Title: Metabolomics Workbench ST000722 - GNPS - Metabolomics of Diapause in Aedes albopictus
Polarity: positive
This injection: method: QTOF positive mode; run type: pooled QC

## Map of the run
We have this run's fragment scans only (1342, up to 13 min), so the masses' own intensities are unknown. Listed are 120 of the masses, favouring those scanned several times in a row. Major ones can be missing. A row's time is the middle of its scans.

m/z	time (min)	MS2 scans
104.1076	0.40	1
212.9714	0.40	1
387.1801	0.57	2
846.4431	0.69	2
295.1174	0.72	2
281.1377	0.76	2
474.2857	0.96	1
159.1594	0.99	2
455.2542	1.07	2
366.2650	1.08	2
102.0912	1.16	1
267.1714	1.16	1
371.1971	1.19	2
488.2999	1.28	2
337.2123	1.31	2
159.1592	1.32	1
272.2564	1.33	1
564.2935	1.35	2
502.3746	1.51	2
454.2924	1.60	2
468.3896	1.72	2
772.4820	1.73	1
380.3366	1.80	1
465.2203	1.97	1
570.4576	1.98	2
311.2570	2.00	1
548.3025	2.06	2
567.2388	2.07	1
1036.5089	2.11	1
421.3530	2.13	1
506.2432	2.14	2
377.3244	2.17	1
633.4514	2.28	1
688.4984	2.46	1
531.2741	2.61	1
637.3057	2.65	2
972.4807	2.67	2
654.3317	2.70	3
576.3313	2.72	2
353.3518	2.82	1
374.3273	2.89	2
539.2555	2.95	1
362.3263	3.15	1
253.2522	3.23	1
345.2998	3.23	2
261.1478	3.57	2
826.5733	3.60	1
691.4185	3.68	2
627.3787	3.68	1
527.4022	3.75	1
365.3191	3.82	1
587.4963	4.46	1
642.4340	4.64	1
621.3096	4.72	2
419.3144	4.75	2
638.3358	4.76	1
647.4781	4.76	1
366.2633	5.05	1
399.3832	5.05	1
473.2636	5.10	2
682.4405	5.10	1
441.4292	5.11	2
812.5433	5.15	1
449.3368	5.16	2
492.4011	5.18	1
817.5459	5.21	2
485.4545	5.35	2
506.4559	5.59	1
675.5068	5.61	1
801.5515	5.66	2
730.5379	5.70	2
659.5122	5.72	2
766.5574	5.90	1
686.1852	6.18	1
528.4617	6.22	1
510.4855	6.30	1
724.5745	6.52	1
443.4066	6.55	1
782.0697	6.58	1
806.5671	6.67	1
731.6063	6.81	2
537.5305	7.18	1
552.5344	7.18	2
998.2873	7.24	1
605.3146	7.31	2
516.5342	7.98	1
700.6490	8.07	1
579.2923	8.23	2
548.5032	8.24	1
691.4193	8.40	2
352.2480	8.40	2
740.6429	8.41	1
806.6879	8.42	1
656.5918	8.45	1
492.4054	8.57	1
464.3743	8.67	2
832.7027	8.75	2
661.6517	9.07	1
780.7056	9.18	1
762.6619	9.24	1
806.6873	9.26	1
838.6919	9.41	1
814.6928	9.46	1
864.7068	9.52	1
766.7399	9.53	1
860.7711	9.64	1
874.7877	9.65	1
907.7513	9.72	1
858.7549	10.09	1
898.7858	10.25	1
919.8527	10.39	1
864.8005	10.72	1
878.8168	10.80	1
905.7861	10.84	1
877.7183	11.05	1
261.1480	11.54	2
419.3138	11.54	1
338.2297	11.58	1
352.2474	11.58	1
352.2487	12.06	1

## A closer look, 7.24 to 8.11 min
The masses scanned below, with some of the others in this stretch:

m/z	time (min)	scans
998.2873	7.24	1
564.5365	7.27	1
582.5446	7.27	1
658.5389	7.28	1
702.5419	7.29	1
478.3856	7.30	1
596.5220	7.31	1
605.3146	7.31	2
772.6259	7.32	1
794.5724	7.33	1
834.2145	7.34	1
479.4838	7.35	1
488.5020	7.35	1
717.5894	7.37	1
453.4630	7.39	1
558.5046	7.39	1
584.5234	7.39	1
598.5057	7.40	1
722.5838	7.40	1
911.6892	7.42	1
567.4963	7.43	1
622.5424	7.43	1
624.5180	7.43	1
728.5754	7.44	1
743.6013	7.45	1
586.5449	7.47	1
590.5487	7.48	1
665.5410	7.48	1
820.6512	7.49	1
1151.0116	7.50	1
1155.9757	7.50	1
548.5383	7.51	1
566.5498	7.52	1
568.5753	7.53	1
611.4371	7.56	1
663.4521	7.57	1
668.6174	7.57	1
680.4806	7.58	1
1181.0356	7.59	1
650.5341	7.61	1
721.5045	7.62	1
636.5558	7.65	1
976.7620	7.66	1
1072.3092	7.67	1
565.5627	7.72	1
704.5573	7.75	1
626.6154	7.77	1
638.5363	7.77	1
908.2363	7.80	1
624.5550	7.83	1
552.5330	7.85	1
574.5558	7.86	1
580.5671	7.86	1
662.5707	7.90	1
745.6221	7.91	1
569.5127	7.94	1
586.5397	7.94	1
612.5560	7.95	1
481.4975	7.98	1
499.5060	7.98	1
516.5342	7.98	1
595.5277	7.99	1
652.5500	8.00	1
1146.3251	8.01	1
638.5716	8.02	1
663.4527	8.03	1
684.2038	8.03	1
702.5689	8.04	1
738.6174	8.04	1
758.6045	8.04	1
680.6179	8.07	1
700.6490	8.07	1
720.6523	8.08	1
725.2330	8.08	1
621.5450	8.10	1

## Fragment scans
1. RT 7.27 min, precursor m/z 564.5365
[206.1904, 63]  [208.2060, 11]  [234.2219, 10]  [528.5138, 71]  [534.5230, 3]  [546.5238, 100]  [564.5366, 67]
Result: Ion formula C36H70NO3+; adduct and structure open. (p = 1.00). Likely class: Fatty Acyls.
Peak formulas, by exact mass: 206.1904 C14H24N+; 208.2060 C14H26N+; 234.2219 C16H28N+; 528.5138 C36H66NO+ (loss of 2 H2O); 546.5238 C36H68NO2+ (loss of H2O); 564.5366 precursor

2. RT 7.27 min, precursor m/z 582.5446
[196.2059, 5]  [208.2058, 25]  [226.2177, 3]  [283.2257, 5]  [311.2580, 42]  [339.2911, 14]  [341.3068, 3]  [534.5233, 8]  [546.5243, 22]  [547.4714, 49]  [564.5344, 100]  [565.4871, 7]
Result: Lipid Cer 36:1;O3 (C36H71NO4, [M+H]+); chains and positions are not fixed. (p = 0.91).
Peak formulas, by exact mass: 196.2059 C13H26N+; 208.2058 C14H26N+; 283.2257 C17H31O3+; 311.2580 C19H35O3+; 339.2911 C21H39O3+; 534.5233 C35H68NO2+ (loss of CH4O2); 546.5243 C36H68NO2+ (loss of 2 H2O); 564.5344 C36H70NO3+ (loss of H2O)

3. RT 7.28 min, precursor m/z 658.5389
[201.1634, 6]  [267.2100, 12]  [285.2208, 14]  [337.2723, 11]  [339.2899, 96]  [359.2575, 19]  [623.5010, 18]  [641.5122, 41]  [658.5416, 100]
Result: diacylglycerol; DG 18:1_20:5; C41H68O5; [M+NH4]+.
Peak formulas, by exact mass: 201.1634 C15H21+; 267.2100 C20H27+; 285.2208 C20H29O+; 337.2723 C21H37O3+; 339.2899 C21H39O3+; 359.2575 C23H35O3+; 623.5010 C41H67O4+ (loss of H2O + NH3); 641.5122 C41H69O5+ (loss of NH3); 658.5416 precursor

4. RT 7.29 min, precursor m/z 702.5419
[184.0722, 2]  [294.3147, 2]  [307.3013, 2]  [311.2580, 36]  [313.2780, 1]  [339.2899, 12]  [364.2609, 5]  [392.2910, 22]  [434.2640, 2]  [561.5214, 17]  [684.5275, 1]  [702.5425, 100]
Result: Ion formula C39H77NO7P+; adduct and structure open. (p = 1.00). Likely class: Glycerophospholipids.
Peak formulas, by exact mass: 184.0722 C5H15NO4P+; 294.3147 C20H40N+; 307.3013 C21H39O+; 311.2580 C19H35O3+; 339.2899 C21H39O3+; 364.2609 C18H39NO4P+; 392.2910 C20H43NO4P+; 434.2640 C21H41NO6P+; 561.5214 C37H69O3+ (loss of C2H8NO4P); 702.5425 precursor

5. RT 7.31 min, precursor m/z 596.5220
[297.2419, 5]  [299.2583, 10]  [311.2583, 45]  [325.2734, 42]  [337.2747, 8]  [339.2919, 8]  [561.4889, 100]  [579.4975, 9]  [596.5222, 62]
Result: diacylglycerol; DG 16:1_17:1; C36H66O5; [M+NH4]+. Chain lengths come from the fragments; sn-positions and double-bond positions are open.
Peak formulas, by exact mass: 297.2419 C18H33O3+; 299.2583 C18H35O3+; 311.2583 C19H35O3+; 325.2734 C20H37O3+; 337.2747 C21H37O3+; 561.4889 C36H65O4+ (loss of H2O + NH3); 579.4975 C36H67O5+ (loss of NH3); 596.5222 precursor

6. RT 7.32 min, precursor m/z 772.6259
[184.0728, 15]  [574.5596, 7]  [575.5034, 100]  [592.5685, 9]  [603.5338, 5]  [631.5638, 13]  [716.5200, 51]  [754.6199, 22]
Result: Tentative composition C44H86NO9+. This scan alone may not settle the call.

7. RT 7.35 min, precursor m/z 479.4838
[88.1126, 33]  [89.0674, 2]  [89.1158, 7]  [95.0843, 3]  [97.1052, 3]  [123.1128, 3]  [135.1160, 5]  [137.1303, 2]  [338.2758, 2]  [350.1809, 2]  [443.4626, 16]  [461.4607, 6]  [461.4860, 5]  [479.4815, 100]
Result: Losses from the precursor: 2 H2O to 443.4626. Small ions: 135.1160 C10H15+, 88.1126 C5H14N+. Formula: undetermined. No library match.

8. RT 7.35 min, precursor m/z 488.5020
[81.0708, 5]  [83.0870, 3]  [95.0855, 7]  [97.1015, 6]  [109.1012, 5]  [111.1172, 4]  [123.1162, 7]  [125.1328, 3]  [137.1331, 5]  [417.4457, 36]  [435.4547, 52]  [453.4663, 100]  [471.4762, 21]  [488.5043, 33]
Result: Likely formula C30H62O3 ([M+NH4]+, ion C30H66NO3+). (p = 0.92).
Peak formulas, by exact mass: 81.0708 C6H9+; 95.0855 C7H11+; 97.1015 C7H13+; 109.1012 C8H13+; 111.1172 C8H15+; 123.1162 C9H15+; 137.1331 C10H17+; 417.4457 C30H57+; 435.4547 C30H59O+ (loss of 2 H2O + NH3); 453.4663 C30H61O2+ (loss of H2O + NH3); 471.4762 C30H63O3+ (loss of NH3); 488.5043 precursor

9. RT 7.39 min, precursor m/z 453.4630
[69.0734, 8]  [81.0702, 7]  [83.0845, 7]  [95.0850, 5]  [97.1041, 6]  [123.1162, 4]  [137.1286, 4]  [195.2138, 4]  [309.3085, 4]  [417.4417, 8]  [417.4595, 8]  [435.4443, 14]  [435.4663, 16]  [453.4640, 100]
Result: Elutes with scan 8, and the two masses fit one molecule, C30H62O3, as [M+NH4]+ there and [M+H-H2O]+ here. From this scan alone: Losses from the precursor: 2 H2O to 417.4417. Small ions: 123.1162 C9H15+, 95.0850 C7H11+, 81.0702 C6H9+. Formula: undetermined. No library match.

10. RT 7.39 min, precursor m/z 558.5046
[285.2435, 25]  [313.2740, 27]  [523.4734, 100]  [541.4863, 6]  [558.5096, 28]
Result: Tentative composition C33H68NO5+.
Peak formulas, by exact mass: 285.2435 C17H33O3+; 313.2740 C19H37O3+; 523.4734 C33H63O4+ (loss of H2O + NH3); 558.5096 precursor

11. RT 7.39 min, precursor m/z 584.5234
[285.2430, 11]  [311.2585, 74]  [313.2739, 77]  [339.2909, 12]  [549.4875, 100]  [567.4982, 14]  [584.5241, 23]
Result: DG 16:0_16:1, C35H66O5, [M+NH4]+; diacylglycerol by its class-specific fragments. Chain lengths come from the fragments; sn-positions and double-bond positions are open.
Peak formulas, by exact mass: 285.2430 C17H33O3+; 311.2585 C19H35O3+; 313.2739 C19H37O3+; 339.2909 C21H39O3+; 549.4875 C35H65O4+ (loss of H2O + NH3); 567.4982 C35H67O5+ (loss of NH3); 584.5241 precursor

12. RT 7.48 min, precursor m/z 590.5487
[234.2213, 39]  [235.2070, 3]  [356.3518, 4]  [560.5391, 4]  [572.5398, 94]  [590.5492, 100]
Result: Tentatively the lipid Cer 38:3;O2 (C38H71NO3, [M+H]+). (p = 0.54).
Peak formulas, by exact mass: 234.2213 C16H28N+; 356.3518 C22H46NO2+; 560.5391 C37H70NO2+ (loss of CH2O); 572.5398 C38H70NO2+ (loss of H2O); 590.5492 precursor

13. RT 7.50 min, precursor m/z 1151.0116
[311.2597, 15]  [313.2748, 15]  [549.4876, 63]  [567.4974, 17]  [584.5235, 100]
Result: Ion formula C70H136NO10+; adduct and structure open. This ion alone may not settle the call. Some main peaks are unassigned, so the spectrum may be mixed.

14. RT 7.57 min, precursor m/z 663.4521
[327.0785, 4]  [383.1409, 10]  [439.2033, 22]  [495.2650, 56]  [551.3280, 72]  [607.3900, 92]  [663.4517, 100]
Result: [M+H]+ of Tris(2,4-di-tert-butylphenyl)phosphate (C42H63O4P); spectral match. c1(C(C)(C)C)cc(C(C)(C)C)ccc1OP(=O)(Oc1ccc(C(C)(C)C)cc1C(C)(C)C)Oc1ccc(C(C)(C)C)cc1C(C)(C)C. Class: Organic phosphoric acids and derivatives.
Peak formulas, by exact mass: 383.1409 C22H24O4P+; 439.2033 C26H32O4P+; 495.2650 C30H40O4P+ (loss of C12H24); 551.3280 C34H48O4P+ (loss of C8H16); 607.3900 C38H56O4P+ (loss of C4H8); 663.4517 precursor

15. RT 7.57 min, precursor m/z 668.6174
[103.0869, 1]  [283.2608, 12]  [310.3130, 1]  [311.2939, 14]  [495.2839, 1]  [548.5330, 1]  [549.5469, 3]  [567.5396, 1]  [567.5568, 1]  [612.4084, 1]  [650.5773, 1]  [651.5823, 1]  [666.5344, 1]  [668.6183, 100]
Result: Tentative composition C41H82NO5+. (p = 0.74).
Peak formulas, by exact mass: 311.2939 C20H39O2+; 668.6183 precursor

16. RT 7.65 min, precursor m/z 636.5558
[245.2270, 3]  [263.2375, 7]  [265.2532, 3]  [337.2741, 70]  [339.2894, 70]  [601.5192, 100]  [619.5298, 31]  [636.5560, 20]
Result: Lipid: DG 18:1_18:2 (C39H70O5, [M+NH4]+).
Peak formulas, by exact mass: 263.2375 C18H31O+; 337.2741 C21H37O3+; 339.2894 C21H39O3+; 601.5192 C39H69O4+ (loss of H2O + NH3); 619.5298 C39H71O5+ (loss of NH3); 636.5560 precursor

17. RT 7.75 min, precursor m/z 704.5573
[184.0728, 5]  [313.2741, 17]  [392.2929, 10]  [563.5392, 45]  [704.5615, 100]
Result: Ion formula C39H79NO7P+; adduct and structure open. (p = 1.00). Likely class: Glycerophospholipids.
Peak formulas, by exact mass: 184.0728 C5H15NO4P+; 313.2741 C19H37O3+; 392.2929 C20H43NO4P+; 563.5392 C37H71O3+ (loss of C2H8NO4P); 704.5615 precursor

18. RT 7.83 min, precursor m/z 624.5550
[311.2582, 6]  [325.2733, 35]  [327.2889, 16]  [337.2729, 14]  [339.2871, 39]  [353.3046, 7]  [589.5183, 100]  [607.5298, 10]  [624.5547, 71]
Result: Level 3: DG 35:2 | C38H70O5 | [M+NH4]+.
Peak formulas, by exact mass: 311.2582 C19H35O3+; 325.2733 C20H37O3+; 327.2889 C20H39O3+; 337.2729 C21H37O3+; 353.3046 C22H41O3+; 589.5183 C38H69O4+ (loss of H2O + NH3); 607.5298 C38H71O5+ (loss of NH3); 624.5547 precursor

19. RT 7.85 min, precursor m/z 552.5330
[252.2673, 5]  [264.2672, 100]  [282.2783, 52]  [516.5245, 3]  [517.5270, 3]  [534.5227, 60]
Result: The fragments point to ceramide: Cer 18:1;O2/17:0, C35H69NO3, [M+H]+. Double-bond positions are not determined.
Peak formulas, by exact mass: 252.2673 C17H34N+; 264.2672 C18H34N+; 282.2783 C18H36NO+; 534.5227 C35H68NO2+ (loss of H2O)

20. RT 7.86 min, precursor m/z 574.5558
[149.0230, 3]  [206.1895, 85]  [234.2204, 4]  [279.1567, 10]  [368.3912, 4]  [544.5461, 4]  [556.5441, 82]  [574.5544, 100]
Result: Ion formula C38H72NO2+; adduct and structure open. (p = 0.95).
Peak formulas, by exact mass: 206.1895 C14H24N+; 234.2204 C16H28N+; 544.5461 C37H70NO+ (loss of CH2O); 556.5441 C38H70NO+ (loss of H2O); 574.5544 precursor

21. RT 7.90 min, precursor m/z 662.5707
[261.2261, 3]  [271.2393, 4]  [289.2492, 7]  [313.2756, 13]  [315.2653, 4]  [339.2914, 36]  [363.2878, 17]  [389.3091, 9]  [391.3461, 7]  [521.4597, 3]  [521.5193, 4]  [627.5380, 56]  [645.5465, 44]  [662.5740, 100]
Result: Ion formula C41H76NO5+; adduct and structure open. (p = 0.99). Likely class: Glycerolipids.
Peak formulas, by exact mass: 363.2878 C23H39O3+; 391.3461 C25H45NO2+•; 627.5380 C41H71O4+ (loss of H2O + NH3); 645.5465 C41H73O5+ (loss of NH3); 662.5740 precursor

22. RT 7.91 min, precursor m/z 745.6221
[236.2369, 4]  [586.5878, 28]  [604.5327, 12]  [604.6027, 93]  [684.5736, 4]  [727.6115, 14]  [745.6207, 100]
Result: Likely formula C42H85N2O6P ([M+H]+, ion C42H86N2O6P+). (p = 0.98). Likely class: Organic phosphoric acids and derivatives.
Peak formulas, by exact mass: 236.2369 C16H30N+; 604.6027 C40H78NO2+ (loss of C2H8NO4P); 727.6115 C42H84N2O5P+ (loss of H2O); 745.6207 precursor

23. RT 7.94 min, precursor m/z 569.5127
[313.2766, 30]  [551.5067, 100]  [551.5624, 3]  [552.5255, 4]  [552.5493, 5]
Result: Tentative composition C35H69O5+.
Peak formulas, by exact mass: 551.5067 C35H67O4+ (loss of H2O)

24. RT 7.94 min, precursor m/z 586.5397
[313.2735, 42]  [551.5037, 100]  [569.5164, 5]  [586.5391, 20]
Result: Likely formula C35H68O5 ([M+NH4]+, ion C35H72NO5+). (p = 0.99). Likely class: Glycerolipids.
Peak formulas, by exact mass: 313.2735 C19H37O3+; 551.5037 C35H67O4+ (loss of H2O + NH3); 569.5164 C35H69O5+ (loss of NH3); 586.5391 precursor

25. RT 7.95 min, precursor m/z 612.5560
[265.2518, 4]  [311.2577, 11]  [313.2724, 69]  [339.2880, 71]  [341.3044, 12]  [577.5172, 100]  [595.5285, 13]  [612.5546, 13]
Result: The fragments point to diacylglycerol: DG 16:0_18:1, C37H70O5, [M+NH4]+.
Peak formulas, by exact mass: 311.2577 C19H35O3+; 313.2724 C19H37O3+; 339.2880 C21H39O3+; 341.3044 C21H41O3+; 577.5172 C37H69O4+ (loss of H2O + NH3); 595.5285 C37H71O5+ (loss of NH3); 612.5546 precursor

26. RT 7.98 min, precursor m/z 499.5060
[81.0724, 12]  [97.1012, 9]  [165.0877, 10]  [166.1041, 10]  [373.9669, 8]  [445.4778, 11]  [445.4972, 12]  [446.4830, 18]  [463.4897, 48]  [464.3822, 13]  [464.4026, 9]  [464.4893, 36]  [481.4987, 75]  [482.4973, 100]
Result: Small ions: 97.1012 C7H13+. Formula: undetermined. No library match.

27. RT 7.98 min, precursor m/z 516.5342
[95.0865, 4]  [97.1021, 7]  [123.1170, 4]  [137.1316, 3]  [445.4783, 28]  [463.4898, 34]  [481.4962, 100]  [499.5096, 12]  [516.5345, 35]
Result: Likely formula C32H66O3 ([M+NH4]+, ion C32H70NO3+). (p = 0.93).
Peak formulas, by exact mass: 95.0865 C7H11+; 97.1021 C7H13+; 123.1170 C9H15+; 445.4783 C32H61+; 463.4898 C32H63O+ (loss of 2 H2O + NH3); 481.4962 C32H65O2+ (loss of H2O + NH3); 499.5096 C32H67O3+ (loss of NH3); 516.5345 precursor

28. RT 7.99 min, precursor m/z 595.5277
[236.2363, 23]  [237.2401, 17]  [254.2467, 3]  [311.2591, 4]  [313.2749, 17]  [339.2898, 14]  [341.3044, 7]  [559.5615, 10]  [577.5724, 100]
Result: Appears at about the same time as scan 25, and together they fit one molecule, C37H70O5, as [M+NH4]+ there and [M+H]+ here. The ion is then C37H71O5+.

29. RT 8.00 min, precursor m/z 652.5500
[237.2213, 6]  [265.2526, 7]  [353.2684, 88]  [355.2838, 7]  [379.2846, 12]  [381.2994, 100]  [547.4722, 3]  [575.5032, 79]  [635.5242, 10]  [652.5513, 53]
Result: Likely formula C39H70O6 ([M+NH4]+, ion C39H74NO6+). (p = 1.00). Likely class: Glycerolipids.
Peak formulas, by exact mass: 237.2213 C16H29O+; 265.2526 C18H33O+; 353.2684 C21H37O4+; 355.2838 C21H39O4+; 379.2846 C23H39O4+; 381.2994 C23H41O4+; 575.5032 C37H67O4+ (loss of C2H7NO2); 635.5242 C39H71O6+ (loss of NH3); 652.5513 precursor

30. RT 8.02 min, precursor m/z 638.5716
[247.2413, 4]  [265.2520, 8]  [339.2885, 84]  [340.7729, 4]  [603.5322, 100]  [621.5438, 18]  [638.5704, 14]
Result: The fragments point to diacylglycerol: DG 18:1_18:1, C39H72O5, [M+NH4]+. Chain lengths come from the fragments; sn-positions and double-bond positions are open.
Peak formulas, by exact mass: 265.2520 C18H33O+; 339.2885 C21H39O3+; 603.5322 C39H71O4+ (loss of H2O + NH3); 621.5438 C39H73O5+ (loss of NH3); 638.5704 precursor

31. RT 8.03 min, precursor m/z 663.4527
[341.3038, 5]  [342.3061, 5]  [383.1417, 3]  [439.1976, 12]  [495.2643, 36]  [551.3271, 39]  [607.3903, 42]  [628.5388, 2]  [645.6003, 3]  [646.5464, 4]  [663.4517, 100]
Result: [M+H]+ of C42H63O4P. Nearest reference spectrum Tris(2,4-di-tert-butylphenyl)phosphate, CC(C)(C)c1ccc(OP(=O)(Oc2ccc(C(C)(C)C)cc2C(C)(C)C)Oc2ccc(C(C)(C)C)cc2C(C)(C)C)c(C(C)(C)C)c1; the fit is partial, so an isomer is as likely. Compound class: Organic acids and derivatives > Organic phosphoric acids and derivatives.
Peak formulas, by exact mass: 383.1417 C22H24O4P+; 495.2643 C30H40O4P+ (loss of C12H24); 551.3271 C34H48O4P+ (loss of C8H16); 607.3903 C38H56O4P+ (loss of C4H8); 663.4517 precursor

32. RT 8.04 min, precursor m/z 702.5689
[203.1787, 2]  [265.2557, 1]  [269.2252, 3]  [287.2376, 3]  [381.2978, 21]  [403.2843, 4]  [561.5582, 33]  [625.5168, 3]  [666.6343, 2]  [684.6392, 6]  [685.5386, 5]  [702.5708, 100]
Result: Tentative formulas, best first: C43H76NO6+, score 0.53. The first would be C43H72O6 as [M+NH4]+. If C43H76NO6+: assigned ions: 685.5386 C43H73O6+, 625.5168 C41H69O4+, 561.5582 C38H73O2+, 403.2843 C25H39O4+, 381.2978 C23H41O4+, 287.2376 C20H31O+, 269.2252 C20H29+, 203.1787 C15H23+. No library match.

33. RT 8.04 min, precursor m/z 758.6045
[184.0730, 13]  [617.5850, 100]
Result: Ion formula C43H85NO7P+; adduct and structure open. (p = 0.98). Likely class: Glycerophospholipids.
Peak formulas, by exact mass: 184.0730 C5H15NO4P+; 617.5850 C41H77O3+ (loss of C2H8NO4P)

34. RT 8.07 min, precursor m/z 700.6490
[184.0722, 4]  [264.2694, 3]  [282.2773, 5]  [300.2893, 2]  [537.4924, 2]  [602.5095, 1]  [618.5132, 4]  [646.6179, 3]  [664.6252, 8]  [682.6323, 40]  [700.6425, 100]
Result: Tentative composition C42H86NO6+. This scan alone may not settle the call. (p = 0.80).
Peak formulas, by exact mass: 264.2694 C18H34N+; 282.2773 C18H36NO+; 300.2893 C18H38NO2+; 664.6252 C42H82NO4+ (loss of 2 H2O); 682.6323 C42H84NO5+ (loss of H2O); 700.6425 precursor

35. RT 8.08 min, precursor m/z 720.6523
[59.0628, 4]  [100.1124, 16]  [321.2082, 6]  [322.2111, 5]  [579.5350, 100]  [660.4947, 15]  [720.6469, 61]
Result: Small ions: 100.1124 C6H14N+. Tentative formulas, best first: C45H86NO5+, score 0.15. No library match.

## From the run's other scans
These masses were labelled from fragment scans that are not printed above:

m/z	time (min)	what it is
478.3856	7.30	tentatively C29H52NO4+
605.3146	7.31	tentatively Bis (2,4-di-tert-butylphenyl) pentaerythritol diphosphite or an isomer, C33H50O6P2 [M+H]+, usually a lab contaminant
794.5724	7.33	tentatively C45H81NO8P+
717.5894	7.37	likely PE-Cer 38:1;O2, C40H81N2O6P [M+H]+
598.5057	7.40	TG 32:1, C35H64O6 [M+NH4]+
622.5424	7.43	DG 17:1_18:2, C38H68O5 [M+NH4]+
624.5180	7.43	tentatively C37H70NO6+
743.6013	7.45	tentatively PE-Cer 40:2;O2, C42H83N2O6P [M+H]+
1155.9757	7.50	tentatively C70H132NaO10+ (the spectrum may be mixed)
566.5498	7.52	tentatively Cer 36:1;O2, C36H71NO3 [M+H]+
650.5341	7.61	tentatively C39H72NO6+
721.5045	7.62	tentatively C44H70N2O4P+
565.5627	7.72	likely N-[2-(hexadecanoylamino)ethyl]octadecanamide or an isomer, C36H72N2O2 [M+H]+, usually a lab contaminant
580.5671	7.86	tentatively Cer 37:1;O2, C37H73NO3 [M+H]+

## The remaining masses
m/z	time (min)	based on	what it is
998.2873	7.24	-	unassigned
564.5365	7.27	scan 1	C36H70NO3+
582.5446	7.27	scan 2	Cer 36:1;O3, C36H71NO4 [M+H]+
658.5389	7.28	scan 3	DG 18:1_20:5, C41H68O5 [M+NH4]+
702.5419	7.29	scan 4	C39H77NO7P+
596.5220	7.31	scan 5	DG 16:1_17:1, C36H66O5 [M+NH4]+
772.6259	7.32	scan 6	tentatively C44H86NO9+
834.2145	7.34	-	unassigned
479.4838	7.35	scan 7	unassigned
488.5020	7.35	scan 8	probably C30H62O3 [M+NH4]+
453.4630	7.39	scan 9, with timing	probably [M+H-H2O]+ of the molecule that gives 488.5020 (C30H62O3)
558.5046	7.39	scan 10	tentatively C33H68NO5+
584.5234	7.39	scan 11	DG 16:0_16:1, C35H66O5 [M+NH4]+
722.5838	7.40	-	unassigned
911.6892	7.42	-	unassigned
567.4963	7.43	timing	probably [M+H]+ of the molecule that gives 584.5234 (DG 16:0_16:1)
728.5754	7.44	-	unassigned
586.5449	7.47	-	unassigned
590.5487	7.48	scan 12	tentatively Cer 38:3;O2, C38H71NO3 [M+H]+
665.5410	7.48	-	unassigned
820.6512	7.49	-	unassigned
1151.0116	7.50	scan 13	probably C70H136NO10+ (the spectrum may be mixed)
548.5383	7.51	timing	probably [M+H-H2O]+ of the molecule that gives 566.5498 (tentatively Cer 36:1;O2)
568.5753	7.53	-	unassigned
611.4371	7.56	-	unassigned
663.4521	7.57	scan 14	putatively Tris(2,4-di-tert-butylphenyl)phosphate, C42H63O4P [M+H]+, usually a lab contaminant
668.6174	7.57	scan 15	tentatively C41H82NO5+
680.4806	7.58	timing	probably [M+NH4]+ of the molecule that gives 663.4521 (putatively Tris(2,4-di-tert-butylphenyl)phosphate), usually a lab contaminant
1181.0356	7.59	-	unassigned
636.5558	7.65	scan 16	DG 18:1_18:2, C39H70O5 [M+NH4]+
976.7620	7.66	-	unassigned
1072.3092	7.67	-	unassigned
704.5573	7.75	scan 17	C39H79NO7P+
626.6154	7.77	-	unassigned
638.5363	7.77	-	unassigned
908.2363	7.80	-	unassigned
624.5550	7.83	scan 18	DG 35:2, C38H70O5 [M+NH4]+
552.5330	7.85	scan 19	Cer 18:1;O2/17:0, C35H69NO3 [M+H]+
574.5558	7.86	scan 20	C38H72NO2+
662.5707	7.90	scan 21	C41H76NO5+
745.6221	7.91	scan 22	probably C42H85N2O6P [M+H]+
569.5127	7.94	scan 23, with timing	probably [M+H]+ of the molecule that gives 586.5397 (C35H68O5)
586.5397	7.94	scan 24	probably C35H68O5 [M+NH4]+
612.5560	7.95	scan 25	DG 16:0_18:1, C37H70O5 [M+NH4]+
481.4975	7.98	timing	probably [M+H-H2O]+ of the molecule that gives 516.5342 (C32H66O3)
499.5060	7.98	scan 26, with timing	probably [M+H]+ of the molecule that gives 516.5342 (C32H66O3)
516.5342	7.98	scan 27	probably C32H66O3 [M+NH4]+
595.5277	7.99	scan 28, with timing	probably [M+H]+ of the molecule that gives 612.5560 (DG 16:0_18:1)
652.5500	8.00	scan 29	probably C39H70O6 [M+NH4]+
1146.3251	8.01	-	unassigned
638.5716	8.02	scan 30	DG 18:1_18:1, C39H72O5 [M+NH4]+
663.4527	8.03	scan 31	tentatively Tris(2,4-di-tert-butylphenyl)phosphate or an isomer, C42H63O4P [M+H]+, usually a lab contaminant
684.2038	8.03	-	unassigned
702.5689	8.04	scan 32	unassigned
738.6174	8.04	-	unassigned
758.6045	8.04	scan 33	C43H85NO7P+
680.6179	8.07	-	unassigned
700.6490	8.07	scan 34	tentatively C42H86NO6+
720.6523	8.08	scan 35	unassigned
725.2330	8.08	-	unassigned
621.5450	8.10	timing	probably [M+H]+ of the molecule that gives 638.5716 (DG 18:1_18:1)

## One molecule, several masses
- At 7.35 min, 2 masses probably come from one molecule, C30H62O3: 488.5020 [M+NH4]+ and 453.4630 [M+H-H2O]+.
- At 7.39 min, 2 masses probably come from one molecule, DG 16:0_16:1 (C35H66O5): 584.5234 [M+NH4]+ and 567.4963 [M+H]+.
- At 7.52 min, 2 masses probably come from one molecule, tentatively Cer 36:1;O2 (C36H71NO3): 566.5498 [M+H]+ and 548.5383 [M+H-H2O]+.
- At 7.57 min, 2 masses probably come from one molecule, putatively Tris(2,4-di-tert-butylphenyl)phosphate (C42H63O4P), usually a lab contaminant: 663.4521 [M+H]+ and 680.4806 [M+NH4]+.
- At 7.94 min, 2 masses probably come from one molecule, C35H68O5: 586.5397 [M+NH4]+ and 569.5127 [M+H]+.
- At 7.95 min, 2 masses probably come from one molecule, DG 16:0_18:1 (C37H70O5): 612.5560 [M+NH4]+ and 595.5277 [M+H]+.
- At 7.98 min, 3 masses probably come from one molecule, C32H66O3: 516.5342 [M+NH4]+, 499.5060 [M+H]+ and 481.4975 [M+H-H2O]+.
- At 8.02 min, 2 masses probably come from one molecule, DG 18:1_18:1 (C39H72O5): 638.5716 [M+NH4]+ and 621.5450 [M+H]+.